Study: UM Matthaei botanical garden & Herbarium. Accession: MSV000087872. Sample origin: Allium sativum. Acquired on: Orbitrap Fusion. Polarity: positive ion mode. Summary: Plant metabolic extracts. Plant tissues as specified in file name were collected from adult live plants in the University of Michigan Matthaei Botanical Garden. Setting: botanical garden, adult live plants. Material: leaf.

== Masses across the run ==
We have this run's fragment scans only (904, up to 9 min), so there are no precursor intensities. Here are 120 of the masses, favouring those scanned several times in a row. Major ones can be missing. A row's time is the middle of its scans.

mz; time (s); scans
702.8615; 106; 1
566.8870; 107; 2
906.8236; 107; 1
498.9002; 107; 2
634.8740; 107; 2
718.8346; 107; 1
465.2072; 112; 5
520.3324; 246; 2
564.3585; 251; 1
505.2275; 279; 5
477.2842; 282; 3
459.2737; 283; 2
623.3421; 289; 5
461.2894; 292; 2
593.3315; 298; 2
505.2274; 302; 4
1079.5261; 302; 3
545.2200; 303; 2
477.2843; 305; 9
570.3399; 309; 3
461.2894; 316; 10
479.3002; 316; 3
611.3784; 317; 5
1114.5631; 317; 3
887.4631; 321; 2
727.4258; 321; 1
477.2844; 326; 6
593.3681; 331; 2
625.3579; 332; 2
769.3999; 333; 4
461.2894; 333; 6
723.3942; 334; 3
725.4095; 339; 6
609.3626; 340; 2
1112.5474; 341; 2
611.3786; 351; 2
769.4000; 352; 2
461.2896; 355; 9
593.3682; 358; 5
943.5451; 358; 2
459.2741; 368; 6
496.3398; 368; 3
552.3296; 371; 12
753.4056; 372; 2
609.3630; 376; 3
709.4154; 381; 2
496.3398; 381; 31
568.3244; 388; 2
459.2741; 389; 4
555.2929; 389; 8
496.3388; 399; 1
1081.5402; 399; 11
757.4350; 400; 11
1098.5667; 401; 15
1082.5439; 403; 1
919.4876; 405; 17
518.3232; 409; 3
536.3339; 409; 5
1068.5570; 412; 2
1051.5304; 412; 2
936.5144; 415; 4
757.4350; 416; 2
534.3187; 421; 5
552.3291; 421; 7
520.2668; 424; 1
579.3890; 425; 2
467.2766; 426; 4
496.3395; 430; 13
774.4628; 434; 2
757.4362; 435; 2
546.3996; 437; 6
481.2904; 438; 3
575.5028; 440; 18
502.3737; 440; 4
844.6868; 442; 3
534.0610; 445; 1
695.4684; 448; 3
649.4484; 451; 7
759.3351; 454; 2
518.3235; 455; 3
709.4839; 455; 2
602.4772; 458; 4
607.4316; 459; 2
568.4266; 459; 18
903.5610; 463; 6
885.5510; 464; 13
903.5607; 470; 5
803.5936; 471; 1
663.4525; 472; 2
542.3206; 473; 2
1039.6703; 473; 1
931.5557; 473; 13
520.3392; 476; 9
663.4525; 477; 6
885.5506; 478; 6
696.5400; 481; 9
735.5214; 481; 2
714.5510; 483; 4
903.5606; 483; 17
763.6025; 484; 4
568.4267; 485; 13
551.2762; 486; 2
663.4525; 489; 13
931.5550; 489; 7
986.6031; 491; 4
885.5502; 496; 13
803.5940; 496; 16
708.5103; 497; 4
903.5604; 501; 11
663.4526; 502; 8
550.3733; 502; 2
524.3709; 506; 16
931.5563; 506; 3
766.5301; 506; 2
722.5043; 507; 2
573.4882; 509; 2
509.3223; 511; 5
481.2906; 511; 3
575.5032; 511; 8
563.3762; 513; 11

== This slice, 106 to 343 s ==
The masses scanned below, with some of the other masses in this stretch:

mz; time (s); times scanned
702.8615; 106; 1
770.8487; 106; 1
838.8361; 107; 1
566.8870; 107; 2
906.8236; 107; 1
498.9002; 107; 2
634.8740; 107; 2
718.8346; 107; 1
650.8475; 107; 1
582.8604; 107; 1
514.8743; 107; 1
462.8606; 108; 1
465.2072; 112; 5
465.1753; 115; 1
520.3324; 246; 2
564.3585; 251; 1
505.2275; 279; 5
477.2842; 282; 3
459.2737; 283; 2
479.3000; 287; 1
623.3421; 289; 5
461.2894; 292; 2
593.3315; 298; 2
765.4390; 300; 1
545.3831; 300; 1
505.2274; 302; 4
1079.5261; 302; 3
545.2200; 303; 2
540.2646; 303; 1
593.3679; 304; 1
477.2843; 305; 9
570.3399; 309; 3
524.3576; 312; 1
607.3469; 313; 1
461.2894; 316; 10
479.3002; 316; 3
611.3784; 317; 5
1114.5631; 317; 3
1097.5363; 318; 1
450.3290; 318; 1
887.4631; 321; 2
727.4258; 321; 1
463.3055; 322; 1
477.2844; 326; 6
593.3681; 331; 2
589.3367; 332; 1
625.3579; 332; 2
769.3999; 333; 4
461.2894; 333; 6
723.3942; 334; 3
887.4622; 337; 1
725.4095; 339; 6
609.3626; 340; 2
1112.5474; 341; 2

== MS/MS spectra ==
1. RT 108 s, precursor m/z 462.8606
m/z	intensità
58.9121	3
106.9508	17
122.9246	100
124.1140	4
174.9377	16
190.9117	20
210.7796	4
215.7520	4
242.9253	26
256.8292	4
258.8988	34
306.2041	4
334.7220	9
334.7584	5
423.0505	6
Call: Reads as inorganic or metal-containing ion. Estimated probability 0.80.

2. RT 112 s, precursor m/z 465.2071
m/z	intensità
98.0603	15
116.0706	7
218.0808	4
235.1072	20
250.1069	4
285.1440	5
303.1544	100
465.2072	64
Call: Tentatively COC1=C(NC(CCC(N)=O)COC2OC(CO)C(O)C(O)C2O)CC(O)(CO)CC1=O or a related isomer (C19H32N2O11, [M+H]+). Estimated probability 0.51.
Fragment ions: 98.0603 = C5H8NO+; 116.0706 = C5H10NO2+; 235.1072 = C12H15N2O3+; 250.1069 = C13H16NO4+; 285.1440 = C13H21N2O5+ (C6H12O6 lost); 303.1544 = C13H23N2O6+ (C6H10O5 lost); 465.2072 = C19H33N2O11+ precursor
Candidates for C19H32N2O11 [M+H]+, with the chance of each: 0.38 COC1=C(NC(CCC(N)=O)COC2OC(CO)C(O)C(O)C2O)CC(O)(CO)CC1=O; 0.18 COC1=C(NC(CCC(N)=O)COC2C(CO)OC(O)C(O)C2O)CC(O)(CO)CC1=O; 0.03 COC1=C(NC(CO)CCC(N)=O)CC(CO)(OC2C(CO)OC(O)C(O)C2O)CC1=O; 0.41 none of these

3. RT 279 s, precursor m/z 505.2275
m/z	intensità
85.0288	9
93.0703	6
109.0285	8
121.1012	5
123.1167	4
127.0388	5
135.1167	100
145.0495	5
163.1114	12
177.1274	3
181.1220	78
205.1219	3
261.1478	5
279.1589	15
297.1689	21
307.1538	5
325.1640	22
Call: Ion formula C23H37O12+; adduct and structure open. Estimated probability 0.99.
Fragment ions: 85.0288 = C4H5O2+; 93.0703 = C7H9+; 109.0285 = C6H5O2+; 121.1012 = C9H13+; 127.0388 = C6H7O3+; 135.1167 = C10H15+; 145.0495 = C6H9O4+; 163.1114 = C11H15O+; 181.1220 = C11H17O2+; 261.1478 = C16H21O3+; 279.1589 = C16H23O4+; 297.1689 = C16H25O5+; 307.1538 = C17H23O5+ (C6H14O7 lost); 325.1640 = C17H25O6+ (C6H12O6 lost)

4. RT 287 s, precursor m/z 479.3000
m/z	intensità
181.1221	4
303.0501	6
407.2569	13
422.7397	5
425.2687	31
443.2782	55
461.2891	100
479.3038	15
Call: Ion formula C27H43O7+; adduct and structure open. Estimated probability 0.97.
Fragment ions: 407.2569 = C27H35O3+; 425.2687 = C27H37O4+ (3 H2O lost); 443.2782 = C27H39O5+ (2 H2O lost); 461.2891 = C27H41O6+ (H2O lost); 479.3038 = C27H43O7+ precursor

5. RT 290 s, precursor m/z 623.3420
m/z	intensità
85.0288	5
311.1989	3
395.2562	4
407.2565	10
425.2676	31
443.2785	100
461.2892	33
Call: Likely formula C33H50O11 ([M+H]+, ion C33H51O11+). Estimated probability 0.85. Class: Steroids and steroid derivatives.
Fragment ions: 85.0288 = C4H5O2+; 425.2676 = C27H37O4+ (C6H14O7 lost); 443.2785 = C27H39O5+ (C6H12O6 lost); 461.2892 = C27H41O6+ (C6H10O5 lost)

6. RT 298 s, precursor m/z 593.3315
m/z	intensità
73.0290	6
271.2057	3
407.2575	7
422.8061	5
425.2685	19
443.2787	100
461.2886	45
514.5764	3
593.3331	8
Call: Likely formula C32H48O10 ([M+H]+, ion C32H49O10+). Estimated probability 0.71.
Fragment ions: 73.0290 = C3H5O2+; 425.2685 = C27H37O4+ (C5H12O6 lost); 443.2787 = C27H39O5+ (C5H10O5 lost); 461.2886 = C27H41O6+ (C5H8O4 lost); 593.3331 = C32H49O10+ precursor

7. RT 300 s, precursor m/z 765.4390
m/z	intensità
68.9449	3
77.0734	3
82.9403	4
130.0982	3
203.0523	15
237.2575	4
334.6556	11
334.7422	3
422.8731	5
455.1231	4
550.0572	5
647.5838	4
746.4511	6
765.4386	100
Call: Best ion formula, uncertain: C41H65O13+. This scan alone may not settle the call.

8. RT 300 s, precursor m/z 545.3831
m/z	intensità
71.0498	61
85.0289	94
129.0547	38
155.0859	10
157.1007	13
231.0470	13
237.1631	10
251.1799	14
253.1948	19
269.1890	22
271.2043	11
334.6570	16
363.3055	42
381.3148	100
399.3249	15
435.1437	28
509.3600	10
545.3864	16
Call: Ion formula C33H53O6+; adduct and structure open. Estimated probability 0.96.
Fragment ions: 71.0498 = C4H7O+; 85.0289 = C4H5O2+; 129.0547 = C6H9O3+; 155.0859 = C12H11+; 157.1007 = C12H13+; 237.1631 = C18H21+; 251.1799 = C19H23+; 253.1948 = C19H25+; 269.1890 = C19H25O+; 363.3055 = C27H39+ (C6H14O6 lost); 381.3148 = C27H41O+ (C6H12O5 lost); 399.3249 = C27H43O2+ (C6H10O4 lost); 545.3864 = C33H53O6+ precursor

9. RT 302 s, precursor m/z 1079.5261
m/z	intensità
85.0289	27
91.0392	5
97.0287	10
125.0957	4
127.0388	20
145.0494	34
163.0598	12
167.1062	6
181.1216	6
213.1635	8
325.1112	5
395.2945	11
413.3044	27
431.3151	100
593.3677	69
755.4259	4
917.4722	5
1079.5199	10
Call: Ion formula C51H83O24+; adduct and structure open. Estimated probability 1.00.
Fragment ions: 85.0289 = C4H5O2+; 91.0392 = C3H7O3+; 97.0287 = C5H5O2+; 127.0388 = C6H7O3+; 145.0494 = C6H9O4+; 163.0598 = C6H11O5+; 167.1062 = C10H15O2+; 181.1216 = C11H17O2+; 213.1635 = C16H21+; 395.2945 = C27H39O2+; 413.3044 = C27H41O3+; 431.3151 = C27H43O4+; 917.4722 = C45H73O19+ (C6H10O5 lost); 1079.5199 = C51H83O24+ precursor

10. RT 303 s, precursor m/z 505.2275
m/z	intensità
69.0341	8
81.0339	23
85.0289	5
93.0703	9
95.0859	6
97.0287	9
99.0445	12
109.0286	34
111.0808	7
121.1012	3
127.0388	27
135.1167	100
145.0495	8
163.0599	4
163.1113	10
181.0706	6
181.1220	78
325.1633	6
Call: Ion formula C23H37O12+; adduct and structure open. Estimated probability 0.99.
Fragment ions: 69.0341 = C4H5O+; 81.0339 = C5H5O+; 85.0289 = C4H5O2+; 93.0703 = C7H9+; 95.0859 = C7H11+; 97.0287 = C5H5O2+; 99.0445 = C5H7O2+; 109.0286 = C6H5O2+; 111.0808 = C7H11O+; 127.0388 = C6H7O3+; 135.1167 = C10H15+; 145.0495 = C6H9O4+; 163.0599 = C6H11O5+; 163.1113 = C11H15O+; 181.0706 = C6H13O6+; 181.1220 = C11H17O2+; 325.1633 = C17H25O6+ (C6H12O6 lost)

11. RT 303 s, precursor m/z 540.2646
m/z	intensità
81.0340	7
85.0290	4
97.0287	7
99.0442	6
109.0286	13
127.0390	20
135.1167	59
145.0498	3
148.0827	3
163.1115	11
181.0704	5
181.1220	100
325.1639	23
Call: Likely formula C23H38O13 ([M+NH4]+, ion C23H42NO13+). Estimated probability 0.99.
Fragment ions: 81.0340 = C5H5O+; 85.0290 = C4H5O2+; 97.0287 = C5H5O2+; 99.0442 = C5H7O2+; 109.0286 = C6H5O2+; 127.0390 = C6H7O3+; 135.1167 = C10H15+; 163.1115 = C11H15O+; 181.0704 = C6H13O6+; 181.1220 = C11H17O2+

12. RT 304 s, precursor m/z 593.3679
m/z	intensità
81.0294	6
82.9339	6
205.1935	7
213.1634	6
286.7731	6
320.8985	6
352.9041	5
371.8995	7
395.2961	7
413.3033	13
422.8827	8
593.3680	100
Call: Best ion formula, uncertain: C33H53O9+.

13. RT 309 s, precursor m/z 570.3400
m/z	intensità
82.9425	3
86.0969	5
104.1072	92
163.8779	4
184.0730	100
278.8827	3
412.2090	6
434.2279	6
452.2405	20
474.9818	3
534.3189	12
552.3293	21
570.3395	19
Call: A weak lead: LPC 18:1;O3, C26H52NO10P, [M+H]+. Estimated probability 0.94.
Fragment ions: 86.0969 = C5H12N+; 104.1072 = C5H14NO+; 184.0730 = C5H15NO4P+; 412.2090 = C17H35NO8P+ (C9H18O2 lost); 452.2405 = C20H39NO8P+ (C6H14O2 lost); 534.3189 = C26H49NO8P+ (2 H2O lost); 552.3293 = C26H51NO9P+ (H2O lost); 570.3395 = C26H53NO10P+ precursor

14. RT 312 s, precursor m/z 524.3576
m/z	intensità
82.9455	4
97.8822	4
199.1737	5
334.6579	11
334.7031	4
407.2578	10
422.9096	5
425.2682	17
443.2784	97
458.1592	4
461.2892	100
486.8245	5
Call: Likely formula C29H46O7 ([M+NH4]+, ion C29H50NO7+). Estimated probability 0.96. Class: Steroids and steroid derivatives.
Fragment ions: 407.2578 = C27H35O3+; 425.2682 = C27H37O4+; 443.2784 = C27H39O5+; 461.2892 = C27H41O6+

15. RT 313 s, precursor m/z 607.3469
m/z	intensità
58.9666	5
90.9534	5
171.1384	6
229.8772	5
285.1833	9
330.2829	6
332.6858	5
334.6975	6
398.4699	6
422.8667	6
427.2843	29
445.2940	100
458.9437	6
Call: Best ion formula, uncertain: C33H51O10+. Estimated probability 0.50.
Fragment ions: 171.1384 = C10H19O2+; 427.2843 = C27H39O4+ (C6H12O6 lost); 445.2940 = C27H41O5+ (C6H10O5 lost)

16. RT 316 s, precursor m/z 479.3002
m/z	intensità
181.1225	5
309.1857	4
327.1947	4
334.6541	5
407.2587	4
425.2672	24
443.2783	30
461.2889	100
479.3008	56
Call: Likely formula C27H42O7 ([M+H]+, ion C27H43O7+). Estimated probability 0.71.
Fragment ions: 181.1225 = C11H17O2+; 407.2587 = C27H35O3+; 425.2672 = C27H37O4+ (3 H2O lost); 443.2783 = C27H39O5+ (2 H2O lost); 461.2889 = C27H41O6+ (H2O lost); 479.3008 = C27H43O7+ precursor

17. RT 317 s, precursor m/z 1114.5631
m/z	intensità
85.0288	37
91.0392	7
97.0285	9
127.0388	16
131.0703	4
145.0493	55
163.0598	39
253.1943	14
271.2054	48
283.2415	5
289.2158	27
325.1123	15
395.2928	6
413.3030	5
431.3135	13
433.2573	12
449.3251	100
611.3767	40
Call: Likely formula C51H84O25 ([M+NH4]+, ion C51H88NO25+). Estimated probability 0.97.
Fragment ions: 85.0288 = C4H5O2+; 91.0392 = C3H7O3+; 97.0285 = C5H5O2+; 127.0388 = C6H7O3+; 145.0493 = C6H9O4+; 163.0598 = C6H11O5+; 253.1943 = C19H25+; 271.2054 = C19H27O+; 283.2415 = C21H31+; 289.2158 = C19H29O2+; 325.1123 = C12H21O10+; 395.2928 = C27H39O2+; 433.2573 = C25H37O6+; 449.3251 = C27H45O5+

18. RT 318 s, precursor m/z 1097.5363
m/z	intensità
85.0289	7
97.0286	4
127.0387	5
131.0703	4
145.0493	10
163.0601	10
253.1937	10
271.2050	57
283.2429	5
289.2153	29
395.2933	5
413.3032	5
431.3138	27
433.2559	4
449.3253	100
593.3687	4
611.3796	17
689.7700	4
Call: Appears at about the same time as scan 17, and together they fit one molecule, C51H84O25, as [M+NH4]+ there and [M+H]+ here. The ion is then C51H85O25+.
Fragment ions: 85.0289 = C4H5O2+; 127.0387 = C6H7O3+; 145.0493 = C6H9O4+; 163.0601 = C6H11O5+; 271.2050 = C19H27O+; 283.2429 = C21H31+; 289.2153 = C19H29O2+; 395.2933 = C27H39O2+; 431.3138 = C27H43O4+; 449.3253 = C27H45O5+; 611.3796 = C33H55O10+

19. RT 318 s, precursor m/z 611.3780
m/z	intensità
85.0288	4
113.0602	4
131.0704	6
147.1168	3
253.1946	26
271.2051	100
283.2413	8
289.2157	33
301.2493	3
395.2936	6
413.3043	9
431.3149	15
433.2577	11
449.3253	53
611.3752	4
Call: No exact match. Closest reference: (1beta,3beta,9xi,11alpha,14xi)-1,3,11-Trihydroxyfurosta-5,20(22),25-trien-27-yl beta-D-glucopyranoside, C=C(CCC1=C(C)C2C(CC3C4CC=C5CC(O)CC(O)C5(C)C4C(O)CC32C)O1)COC1OC(CO)C(O)C(O)C1O ([M+H]+ 607.3477), shifted by +4.0313 (+H4). Formula C33H54O10, [M+H]+. The formula is firmer than the structure.
Fragment ions: 85.0288 = C4H5O2+; 113.0602 = C6H9O2+; 131.0704 = C6H11O3+; 147.1168 = C11H15+; 253.1946 = C19H25+; 271.2051 = C19H27O+; 283.2413 = C21H31+; 289.2157 = C19H29O2+; 413.3043 = C27H41O3+ (C6H14O7 lost); 431.3149 = C27H43O4+ (C6H12O6 lost); 449.3253 = C27H45O5+ (C6H10O5 lost); 611.3752 = C33H55O10+ precursor

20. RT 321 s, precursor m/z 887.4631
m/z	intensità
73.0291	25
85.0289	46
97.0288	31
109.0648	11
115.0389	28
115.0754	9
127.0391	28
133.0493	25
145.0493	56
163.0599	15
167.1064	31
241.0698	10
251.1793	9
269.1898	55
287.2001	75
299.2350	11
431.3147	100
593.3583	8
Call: Likely formula C44H70O18 ([M+H]+, ion C44H71O18+). Estimated probability 0.89.
Fragment ions: 73.0291 = C3H5O2+; 85.0289 = C4H5O2+; 97.0288 = C5H5O2+; 109.0648 = C7H9O+; 115.0389 = C5H7O3+; 115.0754 = C6H11O2+; 127.0391 = C6H7O3+; 133.0493 = C5H9O4+; 145.0493 = C6H9O4+; 163.0599 = C6H11O5+; 167.1064 = C10H15O2+; 241.0698 = C11H13O6+; 251.1793 = C19H23+; 269.1898 = C19H25O+; 287.2001 = C19H27O2+; 431.3147 = C27H43O4+

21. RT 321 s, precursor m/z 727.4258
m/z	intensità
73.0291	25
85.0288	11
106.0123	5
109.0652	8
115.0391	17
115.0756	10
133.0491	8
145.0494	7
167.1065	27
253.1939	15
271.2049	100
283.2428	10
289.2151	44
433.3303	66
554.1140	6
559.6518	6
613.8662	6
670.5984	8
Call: Likely formula C38H62O13 ([M+H]+, ion C38H63O13+). Estimated probability 0.96.
Fragment ions: 73.0291 = C3H5O2+; 85.0288 = C4H5O2+; 109.0652 = C7H9O+; 115.0391 = C5H7O3+; 115.0756 = C6H11O2+; 133.0491 = C5H9O4+; 145.0494 = C6H9O4+; 167.1065 = C10H15O2+; 271.2049 = C19H27O+; 283.2428 = C21H31+; 289.2151 = C19H29O2+; 433.3303 = C27H45O4+
Candidates for C38H62O13 [M+H]+, with the chance of each: 0.09 CC1CCC2(OC1)OC1CC3C4CCC5CC(OC6OC(COC7OCC(O)C(O)C7O)C(O)C(O)C6O)C(O)CC5(C)C4CCC3(C)C1C2C; 0.04 CC1CCC2(OC1)OC1CC3C4CC(OC5OC(COC6OCC(O)C(O)C6O)C(O)C(O)C5O)C5CC(O)CCC5(C)C4CCC3(C)C1C2C (in silico); 0.87 none of these

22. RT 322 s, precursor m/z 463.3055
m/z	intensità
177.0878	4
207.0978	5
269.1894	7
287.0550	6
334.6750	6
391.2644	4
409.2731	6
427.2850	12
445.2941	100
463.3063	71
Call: Ion formula C27H43O6+; adduct and structure open. Estimated probability 0.96. Class: Steroids and steroid derivatives.
Fragment ions: 269.1894 = C19H25O+ (C8H18O5 lost); 409.2731 = C27H37O3+ (3 H2O lost); 427.2850 = C27H39O4+ (2 H2O lost); 445.2941 = C27H41O5+ (H2O lost); 463.3063 = C27H43O6+ precursor

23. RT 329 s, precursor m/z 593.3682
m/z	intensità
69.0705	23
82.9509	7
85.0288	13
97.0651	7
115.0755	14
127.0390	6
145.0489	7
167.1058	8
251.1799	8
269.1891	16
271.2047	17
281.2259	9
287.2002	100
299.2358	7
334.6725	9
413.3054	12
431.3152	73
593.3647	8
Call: Likely formula C33H52O9 ([M+H]+, ion C33H53O9+). Estimated probability 0.73.
Fragment ions: 69.0705 = C5H9+; 85.0288 = C4H5O2+; 97.0651 = C6H9O+; 115.0755 = C6H11O2+; 127.0390 = C6H7O3+; 145.0489 = C6H9O4+; 251.1799 = C19H23+; 269.1891 = C19H25O+; 271.2047 = C19H27O+; 281.2259 = C21H29+; 287.2002 = C19H27O2+; 299.2358 = C21H31O+; 413.3054 = C27H41O3+ (C6H12O6 lost); 431.3152 = C27H43O4+ (C6H10O5 lost); 593.3647 = C33H53O9+ precursor

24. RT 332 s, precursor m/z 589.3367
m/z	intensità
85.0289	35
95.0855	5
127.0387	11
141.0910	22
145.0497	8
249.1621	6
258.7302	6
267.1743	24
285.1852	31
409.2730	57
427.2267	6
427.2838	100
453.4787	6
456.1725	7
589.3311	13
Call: Ion formula C33H49O9+; adduct and structure open. Estimated probability 0.98.
Fragment ions: 85.0289 = C4H5O2+; 95.0855 = C7H11+; 127.0387 = C6H7O3+; 141.0910 = C8H13O2+; 145.0497 = C6H9O4+; 267.1743 = C19H23O+; 285.1852 = C19H25O2+; 409.2730 = C27H37O3+ (C6H12O6 lost); 427.2838 = C27H39O4+ (C6H10O5 lost); 589.3311 = C33H49O9+ precursor
Candidates, with the chance of each: 0.15 CC1=C(CCC(C)COC2OC(CO)C(O)C(O)C2O)OC2CC3C4CCC5=CC(=O)CCC5(C)C4CC(=O)C3(C)C12 as [M+H]+; 0.10 C=C(CCC1=C(C)C2C(CC3C4CC=C5CC(O)CC(O)C5(C)C4C(O)CC32C)O1)COC1OC(CO)C(O)C(O)C1O as [M+H-H2O]+; 0.75 none of these

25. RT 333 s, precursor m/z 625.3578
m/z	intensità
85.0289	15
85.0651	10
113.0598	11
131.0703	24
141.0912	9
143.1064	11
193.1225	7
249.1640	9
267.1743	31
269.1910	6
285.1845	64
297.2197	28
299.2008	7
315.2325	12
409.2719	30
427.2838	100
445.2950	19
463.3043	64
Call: Likely formula C33H52O11 ([M+H]+, ion C33H53O11+). Estimated probability 0.76. Class: Steroids and steroid derivatives.
Fragment ions: 85.0289 = C4H5O2+; 85.0651 = C5H9O+; 113.0598 = C6H9O2+; 131.0703 = C6H11O3+; 141.0912 = C8H13O2+; 143.1064 = C8H15O2+; 193.1225 = C12H17O2+; 249.1640 = C19H21+; 267.1743 = C19H23O+; 269.1910 = C19H25O+; 285.1845 = C19H25O2+; 299.2008 = C20H27O2+; 315.2325 = C21H31O2+; 427.2838 = C27H39O4+ (C6H14O7 lost); 445.2950 = C27H41O5+ (C6H12O6 lost); 463.3043 = C27H43O6+ (C6H10O5 lost)

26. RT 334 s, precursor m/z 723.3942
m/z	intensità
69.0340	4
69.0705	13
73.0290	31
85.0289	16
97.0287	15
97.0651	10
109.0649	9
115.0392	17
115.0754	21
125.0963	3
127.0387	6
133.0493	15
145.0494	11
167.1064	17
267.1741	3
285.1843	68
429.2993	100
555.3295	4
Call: Likely formula C38H58O13 ([M+H]+, ion C38H59O13+). Estimated probability 0.98.
Fragment ions: 69.0705 = C5H9+; 73.0290 = C3H5O2+; 85.0289 = C4H5O2+; 97.0287 = C5H5O2+; 97.0651 = C6H9O+; 109.0649 = C7H9O+; 115.0392 = C5H7O3+; 115.0754 = C6H11O2+; 127.0387 = C6H7O3+; 133.0493 = C5H9O4+; 145.0494 = C6H9O4+; 167.1064 = C10H15O2+; 285.1843 = C19H25O2+; 429.2993 = C27H41O4+; 555.3295 = C33H47O7+ (C5H12O6 lost)

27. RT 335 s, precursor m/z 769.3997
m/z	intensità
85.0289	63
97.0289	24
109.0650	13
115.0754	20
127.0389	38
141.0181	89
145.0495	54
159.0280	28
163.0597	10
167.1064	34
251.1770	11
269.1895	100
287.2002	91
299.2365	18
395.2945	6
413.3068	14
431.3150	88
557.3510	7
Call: Likely formula C39H60O15 ([M+H]+, ion C39H61O15+). Estimated probability 0.85. Class: Steroids and steroid derivatives.
Fragment ions: 85.0289 = C4H5O2+; 97.0289 = C5H5O2+; 109.0650 = C7H9O+; 115.0754 = C6H11O2+; 127.0389 = C6H7O3+; 141.0181 = C6H5O4+; 145.0495 = C6H9O4+; 159.0280 = C6H7O5+; 163.0597 = C6H11O5+; 167.1064 = C10H15O2+; 269.1895 = C19H25O+; 287.2002 = C19H27O2+; 299.2365 = C21H31O+; 395.2945 = C27H39O2+; 413.3068 = C27H41O3+; 431.3150 = C27H43O4+; 557.3510 = C26H53O12+

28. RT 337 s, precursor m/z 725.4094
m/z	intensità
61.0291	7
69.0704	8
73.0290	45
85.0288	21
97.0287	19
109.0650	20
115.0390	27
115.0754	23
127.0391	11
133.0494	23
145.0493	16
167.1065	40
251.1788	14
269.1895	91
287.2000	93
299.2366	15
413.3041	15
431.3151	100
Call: Likely formula C38H60O13 ([M+H]+, ion C38H61O13+). Estimated probability 0.90. Class: Steroids and steroid derivatives.
Fragment ions: 61.0291 = C2H5O2+; 69.0704 = C5H9+; 73.0290 = C3H5O2+; 85.0288 = C4H5O2+; 97.0287 = C5H5O2+; 109.0650 = C7H9O+; 115.0390 = C5H7O3+; 115.0754 = C6H11O2+; 127.0391 = C6H7O3+; 133.0494 = C5H9O4+; 145.0493 = C6H9O4+; 167.1065 = C10H15O2+; 251.1788 = C19H23+; 269.1895 = C19H25O+; 287.2000 = C19H27O2+; 299.2366 = C21H31O+; 413.3041 = C27H41O3+; 431.3151 = C27H43O4+

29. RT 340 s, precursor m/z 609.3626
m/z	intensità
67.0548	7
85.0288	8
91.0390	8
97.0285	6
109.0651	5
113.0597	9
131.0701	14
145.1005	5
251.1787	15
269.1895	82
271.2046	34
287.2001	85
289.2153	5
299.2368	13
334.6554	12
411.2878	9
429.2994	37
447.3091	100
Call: Likely formula C33H52O10 ([M+H]+, ion C33H53O10+). Estimated probability 0.85. Class: Steroids and steroid derivatives.
Fragment ions: 67.0548 = C5H7+; 85.0288 = C4H5O2+; 91.0390 = C3H7O3+; 97.0285 = C5H5O2+; 109.0651 = C7H9O+; 113.0597 = C6H9O2+; 131.0701 = C6H11O3+; 145.1005 = C11H13+; 251.1787 = C19H23+; 269.1895 = C19H25O+; 271.2046 = C19H27O+; 287.2001 = C19H27O2+; 289.2153 = C19H29O2+; 299.2368 = C21H31O+; 411.2878 = C27H39O3+ (C6H14O7 lost); 429.2994 = C27H41O4+ (C6H12O6 lost); 447.3091 = C27H43O5+ (C6H10O5 lost)

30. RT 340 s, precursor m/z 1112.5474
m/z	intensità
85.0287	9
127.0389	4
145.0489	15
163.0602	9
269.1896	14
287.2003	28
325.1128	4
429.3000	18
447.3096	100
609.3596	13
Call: Likely formula C51H82O25 ([M+NH4]+, ion C51H86NO25+). Estimated probability 0.99.
Fragment ions: 85.0287 = C4H5O2+; 145.0489 = C6H9O4+; 163.0602 = C6H11O5+; 269.1896 = C19H25O+; 287.2003 = C19H27O2+; 325.1128 = C12H21O10+; 429.3000 = C27H41O4+; 447.3096 = C27H43O5+

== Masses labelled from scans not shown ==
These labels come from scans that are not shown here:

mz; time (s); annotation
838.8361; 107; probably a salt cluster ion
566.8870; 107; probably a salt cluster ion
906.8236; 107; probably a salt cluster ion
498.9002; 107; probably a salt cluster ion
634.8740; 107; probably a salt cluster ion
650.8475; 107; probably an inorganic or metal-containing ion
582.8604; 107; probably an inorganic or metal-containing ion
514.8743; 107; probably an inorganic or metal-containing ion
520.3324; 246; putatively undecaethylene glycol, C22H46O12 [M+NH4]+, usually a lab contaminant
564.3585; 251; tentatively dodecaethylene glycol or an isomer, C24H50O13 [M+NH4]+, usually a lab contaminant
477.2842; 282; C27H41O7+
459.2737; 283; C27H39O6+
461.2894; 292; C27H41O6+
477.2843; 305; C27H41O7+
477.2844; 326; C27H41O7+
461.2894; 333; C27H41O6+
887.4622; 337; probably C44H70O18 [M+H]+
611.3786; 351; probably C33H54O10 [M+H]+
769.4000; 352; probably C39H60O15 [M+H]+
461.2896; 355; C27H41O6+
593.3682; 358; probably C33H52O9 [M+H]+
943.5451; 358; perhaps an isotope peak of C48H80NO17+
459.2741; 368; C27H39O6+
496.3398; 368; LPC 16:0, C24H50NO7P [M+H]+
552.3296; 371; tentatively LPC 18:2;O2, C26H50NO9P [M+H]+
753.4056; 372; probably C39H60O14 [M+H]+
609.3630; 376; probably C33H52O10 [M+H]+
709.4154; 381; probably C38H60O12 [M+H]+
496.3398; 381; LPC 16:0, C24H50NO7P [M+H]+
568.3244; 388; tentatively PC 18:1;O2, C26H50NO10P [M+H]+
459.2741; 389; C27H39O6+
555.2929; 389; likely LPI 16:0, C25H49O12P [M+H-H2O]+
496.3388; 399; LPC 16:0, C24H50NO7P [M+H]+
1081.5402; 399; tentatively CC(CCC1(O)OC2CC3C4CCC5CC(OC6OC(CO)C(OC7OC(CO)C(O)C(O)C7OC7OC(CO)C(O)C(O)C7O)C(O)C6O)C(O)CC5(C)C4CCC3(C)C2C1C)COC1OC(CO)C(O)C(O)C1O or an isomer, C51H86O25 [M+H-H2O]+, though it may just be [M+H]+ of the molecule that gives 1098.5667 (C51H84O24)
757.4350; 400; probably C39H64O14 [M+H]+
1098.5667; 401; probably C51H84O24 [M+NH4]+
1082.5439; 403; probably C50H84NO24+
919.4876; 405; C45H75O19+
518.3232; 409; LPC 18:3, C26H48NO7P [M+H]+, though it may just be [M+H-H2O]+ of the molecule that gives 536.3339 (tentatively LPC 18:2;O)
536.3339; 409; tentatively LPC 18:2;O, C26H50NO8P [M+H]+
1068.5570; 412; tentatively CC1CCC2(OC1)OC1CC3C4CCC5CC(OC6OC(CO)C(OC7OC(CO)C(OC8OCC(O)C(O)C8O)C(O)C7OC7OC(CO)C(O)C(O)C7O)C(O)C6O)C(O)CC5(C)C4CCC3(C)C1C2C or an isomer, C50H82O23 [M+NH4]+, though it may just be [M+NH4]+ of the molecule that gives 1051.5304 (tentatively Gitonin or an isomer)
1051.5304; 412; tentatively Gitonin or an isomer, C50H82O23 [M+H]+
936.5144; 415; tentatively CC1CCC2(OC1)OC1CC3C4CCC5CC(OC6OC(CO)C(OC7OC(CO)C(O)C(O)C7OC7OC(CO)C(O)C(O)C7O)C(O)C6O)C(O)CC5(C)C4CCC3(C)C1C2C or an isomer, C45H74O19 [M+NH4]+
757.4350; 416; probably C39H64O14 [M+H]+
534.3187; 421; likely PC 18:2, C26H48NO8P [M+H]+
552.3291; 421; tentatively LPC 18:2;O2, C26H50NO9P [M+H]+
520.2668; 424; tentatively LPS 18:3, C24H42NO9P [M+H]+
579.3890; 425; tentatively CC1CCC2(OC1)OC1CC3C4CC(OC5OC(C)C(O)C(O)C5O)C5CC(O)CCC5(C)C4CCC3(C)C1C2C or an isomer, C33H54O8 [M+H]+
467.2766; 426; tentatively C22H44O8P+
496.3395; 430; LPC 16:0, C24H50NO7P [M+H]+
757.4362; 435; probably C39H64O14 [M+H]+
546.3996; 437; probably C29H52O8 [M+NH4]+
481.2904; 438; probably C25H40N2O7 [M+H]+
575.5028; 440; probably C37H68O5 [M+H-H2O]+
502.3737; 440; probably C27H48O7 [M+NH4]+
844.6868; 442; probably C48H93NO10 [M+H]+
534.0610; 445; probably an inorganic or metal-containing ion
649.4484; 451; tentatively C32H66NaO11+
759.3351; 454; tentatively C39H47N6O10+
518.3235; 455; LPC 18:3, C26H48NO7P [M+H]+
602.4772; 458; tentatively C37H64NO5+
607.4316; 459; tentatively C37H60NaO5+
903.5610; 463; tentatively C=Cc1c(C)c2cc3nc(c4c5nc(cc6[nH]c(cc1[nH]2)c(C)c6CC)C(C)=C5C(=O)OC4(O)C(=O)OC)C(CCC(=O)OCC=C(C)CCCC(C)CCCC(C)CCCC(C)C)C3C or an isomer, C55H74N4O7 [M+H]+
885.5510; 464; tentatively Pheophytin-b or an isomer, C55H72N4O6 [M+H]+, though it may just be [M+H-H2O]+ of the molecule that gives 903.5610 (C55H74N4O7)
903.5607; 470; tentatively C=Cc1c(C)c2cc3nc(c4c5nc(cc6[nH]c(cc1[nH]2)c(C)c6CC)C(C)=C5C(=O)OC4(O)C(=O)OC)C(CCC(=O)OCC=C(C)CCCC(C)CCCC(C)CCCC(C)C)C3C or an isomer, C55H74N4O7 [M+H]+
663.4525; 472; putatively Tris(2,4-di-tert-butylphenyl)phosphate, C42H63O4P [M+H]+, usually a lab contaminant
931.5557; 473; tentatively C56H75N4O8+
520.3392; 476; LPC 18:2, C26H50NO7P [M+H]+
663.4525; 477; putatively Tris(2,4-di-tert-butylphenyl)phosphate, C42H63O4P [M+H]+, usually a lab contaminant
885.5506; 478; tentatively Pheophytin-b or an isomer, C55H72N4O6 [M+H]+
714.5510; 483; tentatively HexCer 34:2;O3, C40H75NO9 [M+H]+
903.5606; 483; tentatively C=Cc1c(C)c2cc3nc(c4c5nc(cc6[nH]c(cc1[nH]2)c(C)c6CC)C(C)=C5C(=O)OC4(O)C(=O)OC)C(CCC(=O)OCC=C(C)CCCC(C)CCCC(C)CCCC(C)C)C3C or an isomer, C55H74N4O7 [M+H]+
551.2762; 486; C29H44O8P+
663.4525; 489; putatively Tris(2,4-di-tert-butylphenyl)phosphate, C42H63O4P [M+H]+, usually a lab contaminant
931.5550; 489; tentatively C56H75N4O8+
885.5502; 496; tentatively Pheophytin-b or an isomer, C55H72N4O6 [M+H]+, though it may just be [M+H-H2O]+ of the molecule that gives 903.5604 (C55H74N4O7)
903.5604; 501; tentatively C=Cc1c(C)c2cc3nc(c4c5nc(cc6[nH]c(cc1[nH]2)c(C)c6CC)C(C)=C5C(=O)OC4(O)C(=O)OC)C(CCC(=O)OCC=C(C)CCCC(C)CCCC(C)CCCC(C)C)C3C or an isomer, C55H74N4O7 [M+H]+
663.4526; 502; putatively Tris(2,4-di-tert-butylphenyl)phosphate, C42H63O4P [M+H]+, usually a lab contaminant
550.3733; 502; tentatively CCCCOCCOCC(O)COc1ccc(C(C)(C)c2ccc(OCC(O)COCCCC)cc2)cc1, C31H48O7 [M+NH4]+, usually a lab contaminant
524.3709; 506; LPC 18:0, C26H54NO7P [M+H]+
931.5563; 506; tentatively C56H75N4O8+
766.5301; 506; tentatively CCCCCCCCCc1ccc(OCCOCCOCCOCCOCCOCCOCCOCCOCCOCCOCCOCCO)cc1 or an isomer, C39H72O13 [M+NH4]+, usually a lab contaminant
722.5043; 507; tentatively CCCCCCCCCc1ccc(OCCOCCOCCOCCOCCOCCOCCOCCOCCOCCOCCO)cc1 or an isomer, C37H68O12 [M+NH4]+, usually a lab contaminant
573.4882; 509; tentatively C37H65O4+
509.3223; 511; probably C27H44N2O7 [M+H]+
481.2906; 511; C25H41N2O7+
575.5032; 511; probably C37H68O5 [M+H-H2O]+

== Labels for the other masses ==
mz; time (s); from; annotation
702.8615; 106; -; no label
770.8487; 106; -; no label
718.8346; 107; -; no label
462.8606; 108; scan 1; probably an inorganic or metal-containing ion
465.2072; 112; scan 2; tentatively COC1=C(NC(CCC(N)=O)COC2OC(CO)C(O)C(O)C2O)CC(O)(CO)CC1=O or an isomer, C19H32N2O11 [M+H]+
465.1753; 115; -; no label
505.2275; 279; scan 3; C23H37O12+
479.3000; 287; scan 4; C27H43O7+
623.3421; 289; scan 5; probably C33H50O11 [M+H]+
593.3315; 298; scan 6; probably C32H48O10 [M+H]+
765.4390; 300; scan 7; tentatively C41H65O13+
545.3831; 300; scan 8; C33H53O6+
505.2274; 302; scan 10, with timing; probably [M+H-H2O]+ of the molecule that gives 540.2646 (C23H38O13)
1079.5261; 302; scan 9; C51H83O24+
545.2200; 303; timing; probably [M+Na]+ of the molecule that gives 540.2646 (C23H38O13)
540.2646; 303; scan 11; probably C23H38O13 [M+NH4]+
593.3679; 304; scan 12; tentatively C33H53O9+
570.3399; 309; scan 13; tentatively LPC 18:1;O3, C26H52NO10P [M+H]+
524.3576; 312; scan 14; probably C29H46O7 [M+NH4]+
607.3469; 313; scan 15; tentatively C33H51O10+
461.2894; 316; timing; probably [M+H-H2O]+ of the molecule that gives 479.3002 (C27H42O7)
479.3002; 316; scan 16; probably C27H42O7 [M+H]+
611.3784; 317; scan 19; probably C33H54O10 [M+H]+
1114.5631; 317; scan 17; probably C51H84O25 [M+NH4]+
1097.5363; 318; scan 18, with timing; probably [M+H]+ of the molecule that gives 1114.5631 (C51H84O25)
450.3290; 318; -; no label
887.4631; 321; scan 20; probably C44H70O18 [M+H]+
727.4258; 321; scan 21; probably C38H62O13 [M+H]+
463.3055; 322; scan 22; C27H43O6+
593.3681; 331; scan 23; probably C33H52O9 [M+H]+
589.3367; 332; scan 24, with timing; probably [M+H-2H2O]+ of the molecule that gives 625.3579 (C33H52O11)
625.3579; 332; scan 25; probably C33H52O11 [M+H]+
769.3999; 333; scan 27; probably C39H60O15 [M+H]+
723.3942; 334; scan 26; probably C38H58O13 [M+H]+
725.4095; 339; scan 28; probably C38H60O13 [M+H]+
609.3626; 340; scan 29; probably C33H52O10 [M+H]+
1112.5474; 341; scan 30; probably C51H82O25 [M+NH4]+
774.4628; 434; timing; probably [M+NH4]+ of the molecule that gives 757.4362 (C39H64O14)
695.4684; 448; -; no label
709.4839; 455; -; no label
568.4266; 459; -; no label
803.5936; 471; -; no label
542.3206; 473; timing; probably [M+Na]+ of the molecule that gives 520.3392 (LPC 18:2)
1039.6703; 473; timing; probably [2M+H]+ of the molecule that gives 520.3392 (LPC 18:2)
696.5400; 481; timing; probably [M+H-H2O]+ of the molecule that gives 714.5510 (tentatively HexCer 34:2;O3)
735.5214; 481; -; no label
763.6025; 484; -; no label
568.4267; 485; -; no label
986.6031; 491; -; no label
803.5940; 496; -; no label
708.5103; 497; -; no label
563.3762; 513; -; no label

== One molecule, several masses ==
- At 303 s, 3 masses probably come from one molecule, C23H38O13: 540.2646 [M+NH4]+, 545.2200 [M+Na]+ and 505.2274 [M+H-H2O]+.
- At 316 s, 2 masses probably come from one molecule, C27H42O7: 479.3002 [M+H]+ and 461.2894 [M+H-H2O]+.
- At 317 s, 2 masses probably come from one molecule, C51H84O25: 1114.5631 [M+NH4]+ and 1097.5363 [M+H]+.
- At 332 s, 2 masses probably come from one molecule, C33H52O11: 625.3579 [M+H]+ and 589.3367 [M+H-2H2O]+.
- At 435 s, 2 masses probably come from one molecule, C39H64O14: 757.4362 [M+H]+ and 774.4628 [M+NH4]+.
- At 476 s, 3 masses probably come from one molecule, LPC 18:2 (C26H50NO7P): 520.3392 [M+H]+, 542.3206 [M+Na]+ and 1039.6703 [2M+H]+.
- At 483 s, 2 masses probably come from one molecule, tentatively HexCer 34:2;O3 (C40H75NO9): 714.5510 [M+H]+ and 696.5400 [M+H-H2O]+.